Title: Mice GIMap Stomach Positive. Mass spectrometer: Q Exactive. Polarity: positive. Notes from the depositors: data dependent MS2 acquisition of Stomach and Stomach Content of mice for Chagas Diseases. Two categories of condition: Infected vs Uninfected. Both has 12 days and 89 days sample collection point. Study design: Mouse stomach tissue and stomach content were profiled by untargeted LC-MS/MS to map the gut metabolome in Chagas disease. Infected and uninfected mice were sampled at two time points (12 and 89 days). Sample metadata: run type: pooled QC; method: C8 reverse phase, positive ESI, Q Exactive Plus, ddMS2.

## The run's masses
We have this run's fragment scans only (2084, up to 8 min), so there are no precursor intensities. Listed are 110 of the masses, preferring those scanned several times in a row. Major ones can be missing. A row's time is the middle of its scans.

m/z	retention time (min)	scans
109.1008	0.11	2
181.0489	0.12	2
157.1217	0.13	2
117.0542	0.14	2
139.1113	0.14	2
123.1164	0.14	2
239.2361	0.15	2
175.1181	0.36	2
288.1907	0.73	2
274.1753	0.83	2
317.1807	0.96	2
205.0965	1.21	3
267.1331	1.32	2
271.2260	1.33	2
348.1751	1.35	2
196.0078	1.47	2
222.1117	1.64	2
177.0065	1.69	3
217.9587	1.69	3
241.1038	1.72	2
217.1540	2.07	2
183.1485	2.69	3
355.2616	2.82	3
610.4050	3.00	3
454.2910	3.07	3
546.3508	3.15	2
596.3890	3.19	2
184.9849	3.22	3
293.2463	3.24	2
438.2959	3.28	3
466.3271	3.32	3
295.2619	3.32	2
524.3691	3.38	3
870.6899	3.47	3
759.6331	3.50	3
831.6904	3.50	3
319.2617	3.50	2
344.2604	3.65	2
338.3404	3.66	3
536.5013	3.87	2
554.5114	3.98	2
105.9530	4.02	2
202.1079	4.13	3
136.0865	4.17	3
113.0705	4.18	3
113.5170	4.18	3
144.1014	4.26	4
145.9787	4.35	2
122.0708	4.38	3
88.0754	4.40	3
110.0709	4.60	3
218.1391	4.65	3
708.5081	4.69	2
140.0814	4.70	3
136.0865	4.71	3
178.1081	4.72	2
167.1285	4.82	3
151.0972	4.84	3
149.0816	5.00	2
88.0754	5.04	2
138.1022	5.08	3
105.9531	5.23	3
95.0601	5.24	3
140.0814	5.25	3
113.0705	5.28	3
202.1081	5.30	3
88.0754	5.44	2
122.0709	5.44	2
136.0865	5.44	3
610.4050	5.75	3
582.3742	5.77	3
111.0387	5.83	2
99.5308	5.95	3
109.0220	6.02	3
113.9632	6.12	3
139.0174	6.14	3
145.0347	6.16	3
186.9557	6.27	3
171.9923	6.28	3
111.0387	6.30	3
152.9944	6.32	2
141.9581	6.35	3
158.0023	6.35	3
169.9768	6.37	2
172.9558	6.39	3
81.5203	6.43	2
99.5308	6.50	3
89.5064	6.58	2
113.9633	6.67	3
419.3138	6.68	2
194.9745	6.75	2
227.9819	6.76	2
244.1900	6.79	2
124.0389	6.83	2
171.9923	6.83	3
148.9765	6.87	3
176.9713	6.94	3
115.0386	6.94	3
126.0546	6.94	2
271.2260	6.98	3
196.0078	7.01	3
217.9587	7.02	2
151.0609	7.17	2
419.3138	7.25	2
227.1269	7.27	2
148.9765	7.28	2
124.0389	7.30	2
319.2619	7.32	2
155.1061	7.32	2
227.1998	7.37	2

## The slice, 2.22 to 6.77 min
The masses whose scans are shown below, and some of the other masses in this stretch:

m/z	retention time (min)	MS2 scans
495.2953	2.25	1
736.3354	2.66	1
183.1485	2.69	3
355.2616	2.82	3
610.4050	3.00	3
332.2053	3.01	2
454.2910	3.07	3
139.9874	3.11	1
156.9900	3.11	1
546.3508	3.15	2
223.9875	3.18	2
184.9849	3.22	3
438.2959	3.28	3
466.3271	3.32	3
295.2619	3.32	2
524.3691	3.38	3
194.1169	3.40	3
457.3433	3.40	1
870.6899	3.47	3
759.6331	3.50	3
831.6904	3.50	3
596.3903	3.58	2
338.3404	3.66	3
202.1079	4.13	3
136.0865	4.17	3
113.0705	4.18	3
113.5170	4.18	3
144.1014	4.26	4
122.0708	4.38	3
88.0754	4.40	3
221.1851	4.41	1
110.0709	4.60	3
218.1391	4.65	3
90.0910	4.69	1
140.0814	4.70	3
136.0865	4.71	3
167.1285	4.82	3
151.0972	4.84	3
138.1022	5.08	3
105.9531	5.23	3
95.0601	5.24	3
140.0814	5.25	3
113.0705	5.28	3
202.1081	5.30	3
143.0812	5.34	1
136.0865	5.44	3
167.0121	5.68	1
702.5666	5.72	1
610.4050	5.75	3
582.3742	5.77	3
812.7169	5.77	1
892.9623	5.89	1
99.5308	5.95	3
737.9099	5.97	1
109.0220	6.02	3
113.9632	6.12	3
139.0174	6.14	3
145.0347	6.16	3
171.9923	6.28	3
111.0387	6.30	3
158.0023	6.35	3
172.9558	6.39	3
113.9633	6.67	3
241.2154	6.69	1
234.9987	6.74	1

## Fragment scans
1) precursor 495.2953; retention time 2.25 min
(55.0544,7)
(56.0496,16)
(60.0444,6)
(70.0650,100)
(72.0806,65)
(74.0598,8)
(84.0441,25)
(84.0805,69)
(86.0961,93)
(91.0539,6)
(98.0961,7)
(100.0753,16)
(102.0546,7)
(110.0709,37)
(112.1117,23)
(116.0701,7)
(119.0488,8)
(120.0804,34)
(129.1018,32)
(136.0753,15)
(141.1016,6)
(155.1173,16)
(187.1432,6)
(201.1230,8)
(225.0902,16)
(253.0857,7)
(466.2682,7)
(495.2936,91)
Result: C28H39N4O4+; most likely C28H38N4O4 as [M+H]+. No structure assigned.
Peaks:
55.0544: C4H7+
56.0496: C3H6N+
60.0444: C2H6NO+
70.0650: C4H8N+
72.0806: C4H10N+
74.0598: C3H8NO+
84.0441: C4H6NO+
84.0805: C5H10N+
86.0961: C5H12N+
91.0539: C7H7+
98.0961: C6H12N+
100.0753: C5H10NO+
102.0546: C4H8NO2+
110.0709: C5H8N3+
112.1117: C7H14N+
116.0701: C5H10NO2+
119.0488: C8H7O+
120.0804: C8H10N+
129.1018: C6H13N2O+
136.0753: C8H10NO+
141.1016: C7H13N2O+
155.1173: C8H15N2O+
187.1432: C9H19N2O2+
201.1230: C9H17N2O3+
225.0902: C15H13O2+
253.0857: C16H13O3+
466.2682: C27H36N3O4+ (CH3N lost)
495.2936: precursor
Chance of each structure for C28H38N4O4 [M+H]+:
17% O=C1CC2NCCCNCCCCN(CCCN1)C(=O)CCc1ccc(O)c(c1)Oc1ccc2cc1 (in silico)
83% none of these

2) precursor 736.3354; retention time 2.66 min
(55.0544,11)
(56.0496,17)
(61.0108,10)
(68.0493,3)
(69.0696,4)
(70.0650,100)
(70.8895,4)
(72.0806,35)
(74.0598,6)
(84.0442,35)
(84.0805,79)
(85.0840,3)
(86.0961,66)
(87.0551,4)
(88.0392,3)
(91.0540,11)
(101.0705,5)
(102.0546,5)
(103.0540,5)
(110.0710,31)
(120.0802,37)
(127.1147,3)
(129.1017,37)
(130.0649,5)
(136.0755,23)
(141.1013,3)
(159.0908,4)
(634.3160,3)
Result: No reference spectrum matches. Formula candidates: C46H46N3O6+, score 0.15. Small ions: 136.0755 C8H10NO+, 130.0649 C9H8N+, 129.1017 C6H13N2O+, 120.0802 C8H10N+, 110.0710 C5H8N3+, 102.0546 C4H8NO2+, 101.0705 C4H9N2O+, 91.0540 C7H7+, 86.0961 C5H12N+, 84.0805 C5H10N+, 84.0442 C4H6NO+, 74.0598 C3H8NO+, 72.0806 C4H10N+, 70.0650 C4H8N+, 56.0496 C3H6N+, 55.0544 C4H7+. Often a marker: 136.0755 (tyrosine immonium), 120.0802 (phenylalanine immonium), 110.0710 (histidine immonium); isomers are possible.

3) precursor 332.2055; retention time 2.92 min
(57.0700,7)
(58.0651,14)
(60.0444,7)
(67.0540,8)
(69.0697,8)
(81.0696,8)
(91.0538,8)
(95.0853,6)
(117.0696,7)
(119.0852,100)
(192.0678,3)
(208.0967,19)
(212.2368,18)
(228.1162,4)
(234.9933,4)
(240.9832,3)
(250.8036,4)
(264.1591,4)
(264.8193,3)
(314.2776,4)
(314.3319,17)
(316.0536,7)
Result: Tentative composition C16H30NO6+. This spectrum alone may not be enough to confirm it.
Peaks:
57.0700: C4H9+
67.0540: C5H7+
69.0697: C5H9+
81.0696: C6H9+
91.0538: C7H7+
95.0853: C7H11+
117.0696: C9H9+
119.0852: C9H11+

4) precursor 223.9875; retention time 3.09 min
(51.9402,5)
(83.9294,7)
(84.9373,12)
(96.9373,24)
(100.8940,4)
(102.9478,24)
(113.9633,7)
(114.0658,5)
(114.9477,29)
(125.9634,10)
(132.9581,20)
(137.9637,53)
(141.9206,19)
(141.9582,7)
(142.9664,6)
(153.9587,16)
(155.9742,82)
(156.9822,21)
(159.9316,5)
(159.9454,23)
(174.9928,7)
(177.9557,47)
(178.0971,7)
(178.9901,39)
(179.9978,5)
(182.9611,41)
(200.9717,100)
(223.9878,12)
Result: Reads as inorganic or metal-containing ion.

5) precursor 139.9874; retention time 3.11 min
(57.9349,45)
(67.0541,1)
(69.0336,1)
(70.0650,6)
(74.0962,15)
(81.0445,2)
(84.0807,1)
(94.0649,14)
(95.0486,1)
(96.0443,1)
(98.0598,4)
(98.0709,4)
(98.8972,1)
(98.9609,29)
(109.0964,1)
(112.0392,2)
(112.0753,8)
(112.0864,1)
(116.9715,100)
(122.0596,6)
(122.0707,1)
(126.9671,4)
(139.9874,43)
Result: Reads as inorganic or metal-containing ion. This scan alone may not settle the call.

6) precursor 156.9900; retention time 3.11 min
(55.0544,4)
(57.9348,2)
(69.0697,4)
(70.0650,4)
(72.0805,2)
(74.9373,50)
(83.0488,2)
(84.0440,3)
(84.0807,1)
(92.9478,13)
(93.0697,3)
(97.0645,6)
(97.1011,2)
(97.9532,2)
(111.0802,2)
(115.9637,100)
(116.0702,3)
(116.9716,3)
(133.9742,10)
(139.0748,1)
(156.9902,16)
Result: Reads as inorganic or metal-containing ion.

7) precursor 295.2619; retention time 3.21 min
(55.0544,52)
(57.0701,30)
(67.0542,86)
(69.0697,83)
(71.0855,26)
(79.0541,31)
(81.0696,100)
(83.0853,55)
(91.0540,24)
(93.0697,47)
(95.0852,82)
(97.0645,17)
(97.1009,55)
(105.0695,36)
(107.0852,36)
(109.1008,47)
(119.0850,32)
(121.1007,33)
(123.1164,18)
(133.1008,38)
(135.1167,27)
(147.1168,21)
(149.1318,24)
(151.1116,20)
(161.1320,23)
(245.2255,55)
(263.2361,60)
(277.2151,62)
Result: Tentatively the lipid FA 18:1;O methyl ester (C19H36O3, [M+H-H2O]+).
Peaks:
55.0544: C4H7+
57.0701: C4H9+
67.0542: C5H7+
69.0697: C5H9+
71.0855: C5H11+
79.0541: C6H7+
81.0696: C6H9+
83.0853: C6H11+
91.0540: C7H7+
93.0697: C7H9+
95.0852: C7H11+
97.0645: C6H9O+ (C13H26O lost)
97.1009: C7H13+ (C12H22O2 lost)
105.0695: C8H9+
107.0852: C8H11+ (C11H24O2 lost)
109.1008: C8H13+ (C11H22O2 lost)
119.0850: C9H11+
121.1007: C9H13+ (C10H22O2 lost)
123.1164: C9H15+ (C10H20O2 lost)
133.1008: C10H13+
135.1167: C10H15+ (C9H20O2 lost)
147.1168: C11H15+
149.1318: C11H17+ (C8H18O2 lost)
151.1116: C10H15O+ (C9H20O lost)
161.1320: C12H17+
245.2255: C18H29+
263.2361: C18H31O+ (CH4O lost)

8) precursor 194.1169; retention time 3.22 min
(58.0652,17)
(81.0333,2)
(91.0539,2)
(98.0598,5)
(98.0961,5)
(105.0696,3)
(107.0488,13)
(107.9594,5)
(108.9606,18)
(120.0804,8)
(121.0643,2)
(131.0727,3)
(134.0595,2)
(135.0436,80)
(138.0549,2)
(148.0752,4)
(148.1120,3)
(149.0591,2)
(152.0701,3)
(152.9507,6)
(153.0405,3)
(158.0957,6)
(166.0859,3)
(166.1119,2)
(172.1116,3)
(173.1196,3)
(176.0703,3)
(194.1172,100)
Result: C11H16NO2+; most likely C11H15NO2 as [M+H]+. No structure assigned.
Peaks:
58.0652: C3H8N+ (C8H8O2 lost)
98.0598: C5H8NO+ (C6H8O lost)
98.0961: C6H12N+ (C5H4O2 lost)
107.0488: C7H7O+ (C4H9NO lost)
120.0804: C8H10N+ (C3H6O2 lost)
135.0436: C8H7O2+ (C3H9N lost)
148.0752: C9H10NO+ (C2H6O lost)
158.0957: C11H12N+ (2 H2O lost)
194.1172: precursor

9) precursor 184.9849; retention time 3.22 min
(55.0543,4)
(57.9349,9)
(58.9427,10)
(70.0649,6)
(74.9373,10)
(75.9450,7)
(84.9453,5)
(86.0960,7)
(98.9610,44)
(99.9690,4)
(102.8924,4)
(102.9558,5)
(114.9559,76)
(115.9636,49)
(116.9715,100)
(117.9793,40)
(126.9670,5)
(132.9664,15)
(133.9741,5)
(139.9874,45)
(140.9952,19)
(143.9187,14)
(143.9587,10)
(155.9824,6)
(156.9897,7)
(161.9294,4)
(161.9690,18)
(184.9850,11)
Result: Reads as inorganic or metal-containing ion.

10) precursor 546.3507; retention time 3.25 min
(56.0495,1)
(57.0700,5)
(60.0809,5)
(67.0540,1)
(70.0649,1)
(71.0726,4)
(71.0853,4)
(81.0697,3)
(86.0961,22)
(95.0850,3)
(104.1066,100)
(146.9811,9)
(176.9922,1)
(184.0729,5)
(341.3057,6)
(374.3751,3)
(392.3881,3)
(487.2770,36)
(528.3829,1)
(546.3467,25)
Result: C26H54NNaO7P+; most likely C26H54NO7P as [M+Na]+. No structure assigned.
Peaks:
57.0700: C4H9+
60.0809: C3H10N+
71.0853: C5H11+
86.0961: C5H12N+
104.1066: C5H14NO+
146.9811: C2H5NaO4P+
487.2770: C23H45NaO7P+ (C3H9N lost)
546.3467: precursor

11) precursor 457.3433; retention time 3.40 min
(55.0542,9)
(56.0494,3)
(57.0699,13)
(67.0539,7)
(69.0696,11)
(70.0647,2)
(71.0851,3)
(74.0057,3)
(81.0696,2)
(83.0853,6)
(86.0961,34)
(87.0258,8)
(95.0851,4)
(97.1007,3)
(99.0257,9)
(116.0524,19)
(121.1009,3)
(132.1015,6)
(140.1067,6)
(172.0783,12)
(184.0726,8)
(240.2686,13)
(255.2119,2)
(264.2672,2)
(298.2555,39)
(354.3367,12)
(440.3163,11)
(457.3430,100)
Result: C25H49N2O3S+; most likely C25H48N2O3S as [M+H]+. No structure assigned.
Peaks:
55.0542: C4H7+
56.0494: C3H6N+
57.0699: C4H9+
67.0539: C5H7+
69.0696: C5H9+
70.0647: C4H8N+
71.0851: C5H11+
74.0057: C2H4NS+
81.0696: C6H9+
83.0853: C6H11+
86.0961: C5H12N+
87.0258: C4H7S+
95.0851: C7H11+
97.1007: C7H13+
99.0257: C5H7S+
116.0524: C5H10NS+
121.1009: C9H13+
132.1015: C6H14NO2+
140.1067: C8H14NO+
172.0783: C8H14NOS+
240.2686: C16H34N+
264.2672: C18H34N+ (C7H15NO3S lost)
298.2555: C18H36NS+ (C7H13NO3 lost)
354.3367: C22H44NO2+ (C3H5NOS lost)
440.3163: C25H46NO3S+ (NH3 lost)
457.3430: precursor

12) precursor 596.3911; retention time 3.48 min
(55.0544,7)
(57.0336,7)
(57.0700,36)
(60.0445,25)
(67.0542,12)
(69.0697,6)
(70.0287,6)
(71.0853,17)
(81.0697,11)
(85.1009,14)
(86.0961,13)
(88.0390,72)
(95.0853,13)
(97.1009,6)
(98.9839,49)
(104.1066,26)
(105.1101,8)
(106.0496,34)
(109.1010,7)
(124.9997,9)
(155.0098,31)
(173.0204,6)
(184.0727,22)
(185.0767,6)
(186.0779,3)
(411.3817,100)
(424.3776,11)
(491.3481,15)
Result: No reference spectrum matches. Formula candidates: C29H59NO9P+, score 0.42. Small ions: 109.1010 C8H13+, 106.0496 C3H8NO3+, 104.1066 C5H14NO+, 97.1009 C7H13+, 95.0853 C7H11+, 88.0390 C3H6NO2+, 86.0961 C5H12N+, 85.1009 C6H13+, 81.0697 C6H9+, 71.0853 C5H11+, 70.0287 C3H4NO+, 69.0697 C5H9+, 67.0542 C5H7+, 60.0445 C2H6NO+, 57.0700 C4H9+, 57.0336 C3H5O+, 55.0544 C4H7+. Often a marker: 104.1066 (choline); isomers are possible.

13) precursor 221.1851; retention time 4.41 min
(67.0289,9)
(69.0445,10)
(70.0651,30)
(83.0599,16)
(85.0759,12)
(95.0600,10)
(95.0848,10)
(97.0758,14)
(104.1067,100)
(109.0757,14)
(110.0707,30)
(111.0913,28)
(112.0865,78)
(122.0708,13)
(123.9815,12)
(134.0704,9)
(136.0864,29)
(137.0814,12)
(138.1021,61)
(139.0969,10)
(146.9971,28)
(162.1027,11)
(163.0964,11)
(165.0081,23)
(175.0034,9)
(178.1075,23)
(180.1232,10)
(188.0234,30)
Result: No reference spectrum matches. No confident formula. Small ions: 104.1067 C5H14NO+. Often a marker: 104.1067 (choline); isomers are possible.

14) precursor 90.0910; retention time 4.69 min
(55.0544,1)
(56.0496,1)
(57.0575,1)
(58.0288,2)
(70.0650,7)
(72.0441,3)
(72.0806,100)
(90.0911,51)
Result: Tentatively Dimethylethanolamine, CN(C)CCO or a related isomer (C4H11NO, [M+H]+).
Peaks:
72.0806: C4H10N+ (H2O lost)
90.0911: precursor
Chance of each structure for C4H11NO [M+H]+:
45% Dimethylethanolamine, CN(C)CCO
55% none of these

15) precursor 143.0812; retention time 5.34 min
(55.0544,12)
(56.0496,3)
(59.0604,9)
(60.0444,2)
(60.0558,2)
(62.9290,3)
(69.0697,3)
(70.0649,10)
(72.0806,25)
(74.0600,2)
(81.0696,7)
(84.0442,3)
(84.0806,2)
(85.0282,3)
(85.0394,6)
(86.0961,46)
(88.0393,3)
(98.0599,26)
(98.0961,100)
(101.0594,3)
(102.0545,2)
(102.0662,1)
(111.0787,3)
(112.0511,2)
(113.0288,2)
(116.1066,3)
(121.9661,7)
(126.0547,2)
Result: The ion is C6H11N2O2+. Some main peaks are unassigned, so the spectrum may be mixed.

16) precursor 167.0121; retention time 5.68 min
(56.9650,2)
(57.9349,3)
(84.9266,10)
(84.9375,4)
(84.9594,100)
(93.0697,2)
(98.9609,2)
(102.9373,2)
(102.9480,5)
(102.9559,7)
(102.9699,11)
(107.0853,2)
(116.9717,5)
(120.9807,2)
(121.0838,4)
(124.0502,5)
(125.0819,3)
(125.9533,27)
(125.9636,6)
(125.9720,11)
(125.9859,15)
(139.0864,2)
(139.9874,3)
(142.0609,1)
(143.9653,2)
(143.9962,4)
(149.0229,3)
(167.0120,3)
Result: Reads as inorganic or metal-containing ion.

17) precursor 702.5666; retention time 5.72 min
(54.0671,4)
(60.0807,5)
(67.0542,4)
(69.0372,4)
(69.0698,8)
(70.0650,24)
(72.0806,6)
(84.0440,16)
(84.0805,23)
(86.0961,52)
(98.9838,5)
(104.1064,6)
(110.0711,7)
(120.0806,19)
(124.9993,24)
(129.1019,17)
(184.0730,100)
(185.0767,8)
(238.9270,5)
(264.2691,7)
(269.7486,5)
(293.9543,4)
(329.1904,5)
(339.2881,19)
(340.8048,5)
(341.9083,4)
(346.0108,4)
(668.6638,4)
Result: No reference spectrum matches. No confident formula. Small ions: 129.1019 C6H13N2O+, 120.0806 C8H10N+, 110.0711 C5H8N3+, 104.1064 C5H14NO+, 86.0961 C5H12N+, 84.0805 C5H10N+, 84.0440 C4H6NO+, 72.0806 C4H10N+, 70.0650 C4H8N+, 69.0698 C5H9+. Often a marker: 120.0806 (phenylalanine immonium), 84.0805 (lysine or pipecolate immonium), 84.0440 (glutamate or glutamine fragment); isomers are possible.

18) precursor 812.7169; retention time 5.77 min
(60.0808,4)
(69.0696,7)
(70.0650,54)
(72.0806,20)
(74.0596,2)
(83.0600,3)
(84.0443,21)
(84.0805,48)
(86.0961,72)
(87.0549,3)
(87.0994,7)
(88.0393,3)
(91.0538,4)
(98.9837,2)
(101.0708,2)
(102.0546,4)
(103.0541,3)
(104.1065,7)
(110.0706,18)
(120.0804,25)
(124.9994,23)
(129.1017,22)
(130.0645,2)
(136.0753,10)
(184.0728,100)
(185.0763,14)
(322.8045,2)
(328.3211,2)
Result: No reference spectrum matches. No confident formula. Small ions: 136.0753 C8H10NO+, 129.1017 C6H13N2O+, 120.0804 C8H10N+, 110.0706 C5H8N3+, 104.1065 C5H14NO+, 86.0961 C5H12N+, 84.0805 C5H10N+, 84.0443 C4H6NO+, 72.0806 C4H10N+, 70.0650 C4H8N+, 69.0696 C5H9+. Often a marker: 120.0804 (phenylalanine immonium), 110.0706 (histidine immonium), 84.0805 (lysine or pipecolate immonium); isomers are possible.

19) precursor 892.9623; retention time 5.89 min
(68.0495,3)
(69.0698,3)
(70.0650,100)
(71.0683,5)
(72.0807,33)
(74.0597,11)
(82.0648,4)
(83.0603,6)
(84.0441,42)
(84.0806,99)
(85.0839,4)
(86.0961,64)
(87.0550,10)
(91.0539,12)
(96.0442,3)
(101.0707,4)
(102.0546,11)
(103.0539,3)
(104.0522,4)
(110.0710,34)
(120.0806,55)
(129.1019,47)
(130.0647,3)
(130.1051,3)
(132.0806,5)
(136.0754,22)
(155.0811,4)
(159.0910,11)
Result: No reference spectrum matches. No confident formula. Small ions: 159.0910 C10H11N2+, 136.0754 C8H10NO+, 129.1019 C6H13N2O+, 120.0806 C8H10N+, 110.0710 C5H8N3+, 102.0546 C4H8NO2+, 91.0539 C7H7+, 87.0550 C3H7N2O+, 86.0961 C5H12N+, 84.0806 C5H10N+, 84.0441 C4H6NO+, 83.0603 C4H7N2+, 74.0597 C3H8NO+, 72.0807 C4H10N+, 70.0650 C4H8N+. Often a marker: 136.0754 (tyrosine immonium), 120.0806 (phenylalanine immonium), 110.0710 (histidine immonium); isomers are possible.

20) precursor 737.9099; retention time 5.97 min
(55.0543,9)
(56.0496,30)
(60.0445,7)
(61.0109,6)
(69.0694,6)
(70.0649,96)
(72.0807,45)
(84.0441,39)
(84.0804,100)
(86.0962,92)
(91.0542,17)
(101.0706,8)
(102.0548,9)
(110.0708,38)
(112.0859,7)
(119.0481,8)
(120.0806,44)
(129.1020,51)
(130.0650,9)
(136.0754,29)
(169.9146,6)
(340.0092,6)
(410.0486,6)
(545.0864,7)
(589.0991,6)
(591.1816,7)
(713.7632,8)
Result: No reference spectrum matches. No confident formula. Small ions: 136.0754 C8H10NO+, 130.0650 C9H8N+, 129.1020 C6H13N2O+, 120.0806 C8H10N+, 110.0708 C5H8N3+, 102.0548 C4H8NO2+, 101.0706 C4H9N2O+, 91.0542 C7H7+, 86.0962 C5H12N+, 84.0804 C5H10N+, 84.0441 C4H6NO+, 72.0807 C4H10N+, 70.0649 C4H8N+, 69.0694 C5H9+, 60.0445 C2H6NO+, 56.0496 C3H6N+, 55.0543 C4H7+. Often a marker: 136.0754 (tyrosine immonium), 120.0806 (phenylalanine immonium), 110.0708 (histidine immonium); isomers are possible.

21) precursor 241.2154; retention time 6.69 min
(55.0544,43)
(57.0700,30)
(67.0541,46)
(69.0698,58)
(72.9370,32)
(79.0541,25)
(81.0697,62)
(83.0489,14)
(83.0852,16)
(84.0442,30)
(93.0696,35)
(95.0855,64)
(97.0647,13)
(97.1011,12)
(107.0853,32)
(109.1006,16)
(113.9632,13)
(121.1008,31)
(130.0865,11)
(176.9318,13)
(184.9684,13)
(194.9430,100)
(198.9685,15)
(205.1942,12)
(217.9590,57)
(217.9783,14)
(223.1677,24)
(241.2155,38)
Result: C15H29O2+; most likely C15H28O2 as [M+H]+. No structure assigned.
Peaks:
55.0544: C4H7+ (C11H22O2 lost)
57.0700: C4H9+ (C11H20O2 lost)
67.0541: C5H7+ (C10H22O2 lost)
69.0698: C5H9+ (C10H20O2 lost)
79.0541: C6H7+
81.0697: C6H9+ (C9H20O2 lost)
83.0489: C5H7O+ (C10H22O lost)
83.0852: C6H11+ (C9H18O2 lost)
93.0696: C7H9+
95.0855: C7H11+ (C8H18O2 lost)
97.0647: C6H9O+ (C9H20O lost)
97.1011: C7H13+ (C8H16O2 lost)
107.0853: C8H11+
109.1006: C8H13+ (C7H16O2 lost)
121.1008: C9H13+
205.1942: C15H25+ (2 H2O lost)
241.2155: precursor

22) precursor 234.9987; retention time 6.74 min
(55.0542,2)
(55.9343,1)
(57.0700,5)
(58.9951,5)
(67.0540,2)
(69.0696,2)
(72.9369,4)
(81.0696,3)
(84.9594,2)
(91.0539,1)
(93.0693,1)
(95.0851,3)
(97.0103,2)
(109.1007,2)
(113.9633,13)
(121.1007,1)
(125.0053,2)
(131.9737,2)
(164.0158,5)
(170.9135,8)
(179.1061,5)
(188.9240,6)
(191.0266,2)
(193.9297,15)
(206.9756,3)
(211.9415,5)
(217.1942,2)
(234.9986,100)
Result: C10H7N2OS2+; most likely C10H6N2OS2 as [M+H]+. No structure assigned.

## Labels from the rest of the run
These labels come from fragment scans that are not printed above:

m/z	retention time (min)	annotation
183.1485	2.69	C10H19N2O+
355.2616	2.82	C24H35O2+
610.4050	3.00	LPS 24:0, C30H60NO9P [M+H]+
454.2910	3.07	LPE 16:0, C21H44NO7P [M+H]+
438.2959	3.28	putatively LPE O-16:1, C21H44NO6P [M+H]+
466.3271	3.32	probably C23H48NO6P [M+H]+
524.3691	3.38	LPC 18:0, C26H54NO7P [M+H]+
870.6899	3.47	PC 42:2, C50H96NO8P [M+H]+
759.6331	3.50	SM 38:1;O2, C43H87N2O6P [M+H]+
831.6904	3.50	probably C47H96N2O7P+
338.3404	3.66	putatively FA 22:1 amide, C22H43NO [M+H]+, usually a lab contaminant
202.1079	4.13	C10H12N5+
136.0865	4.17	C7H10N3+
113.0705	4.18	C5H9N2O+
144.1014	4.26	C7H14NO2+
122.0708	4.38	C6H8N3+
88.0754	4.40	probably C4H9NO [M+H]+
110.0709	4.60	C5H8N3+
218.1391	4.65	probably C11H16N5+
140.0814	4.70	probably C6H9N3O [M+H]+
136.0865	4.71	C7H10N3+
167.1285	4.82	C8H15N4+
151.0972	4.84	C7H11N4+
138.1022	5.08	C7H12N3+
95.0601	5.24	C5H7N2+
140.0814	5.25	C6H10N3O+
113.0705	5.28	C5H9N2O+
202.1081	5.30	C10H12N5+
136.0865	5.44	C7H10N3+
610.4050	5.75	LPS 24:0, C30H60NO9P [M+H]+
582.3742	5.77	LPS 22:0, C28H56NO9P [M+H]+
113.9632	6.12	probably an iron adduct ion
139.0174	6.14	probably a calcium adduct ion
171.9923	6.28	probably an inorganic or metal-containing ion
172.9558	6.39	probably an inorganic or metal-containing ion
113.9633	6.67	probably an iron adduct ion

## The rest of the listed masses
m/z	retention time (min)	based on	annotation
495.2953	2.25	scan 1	probably C28H38N4O4 [M+H]+
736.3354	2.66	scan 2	unknown
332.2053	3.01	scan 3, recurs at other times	tentatively C16H30NO6+ (perhaps background, or a peak's tail)
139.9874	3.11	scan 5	probably an inorganic or metal-containing ion
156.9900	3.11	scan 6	probably an inorganic or metal-containing ion
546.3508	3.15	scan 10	probably C26H54NO7P [M+Na]+
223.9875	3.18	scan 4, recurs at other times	probably an inorganic or metal-containing ion (perhaps background, or a peak's tail)
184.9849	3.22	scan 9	probably an inorganic or metal-containing ion
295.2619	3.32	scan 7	tentatively FA 18:1;O methyl ester, C19H36O3 [M+H-H2O]+
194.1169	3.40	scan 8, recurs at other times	probably C11H15NO2 [M+H]+ (perhaps background, or a peak's tail)
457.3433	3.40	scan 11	probably C25H48N2O3S [M+H]+
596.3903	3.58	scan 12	unknown
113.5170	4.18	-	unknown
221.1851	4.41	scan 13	unknown
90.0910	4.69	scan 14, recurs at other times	tentatively Dimethylethanolamine or an isomer, C4H11NO [M+H]+ (perhaps background, or a peak's tail)
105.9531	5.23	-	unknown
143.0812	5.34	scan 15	probably C6H11N2O2+ (the spectrum may be mixed)
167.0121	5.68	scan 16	probably an inorganic or metal-containing ion
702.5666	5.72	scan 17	unknown
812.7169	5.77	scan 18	unknown
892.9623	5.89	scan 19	unknown
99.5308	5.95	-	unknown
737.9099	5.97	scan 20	unknown
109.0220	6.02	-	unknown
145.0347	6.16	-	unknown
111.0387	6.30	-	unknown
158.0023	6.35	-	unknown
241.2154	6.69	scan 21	probably C15H28O2 [M+H]+
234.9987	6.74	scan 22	probably C10H6N2OS2 [M+H]+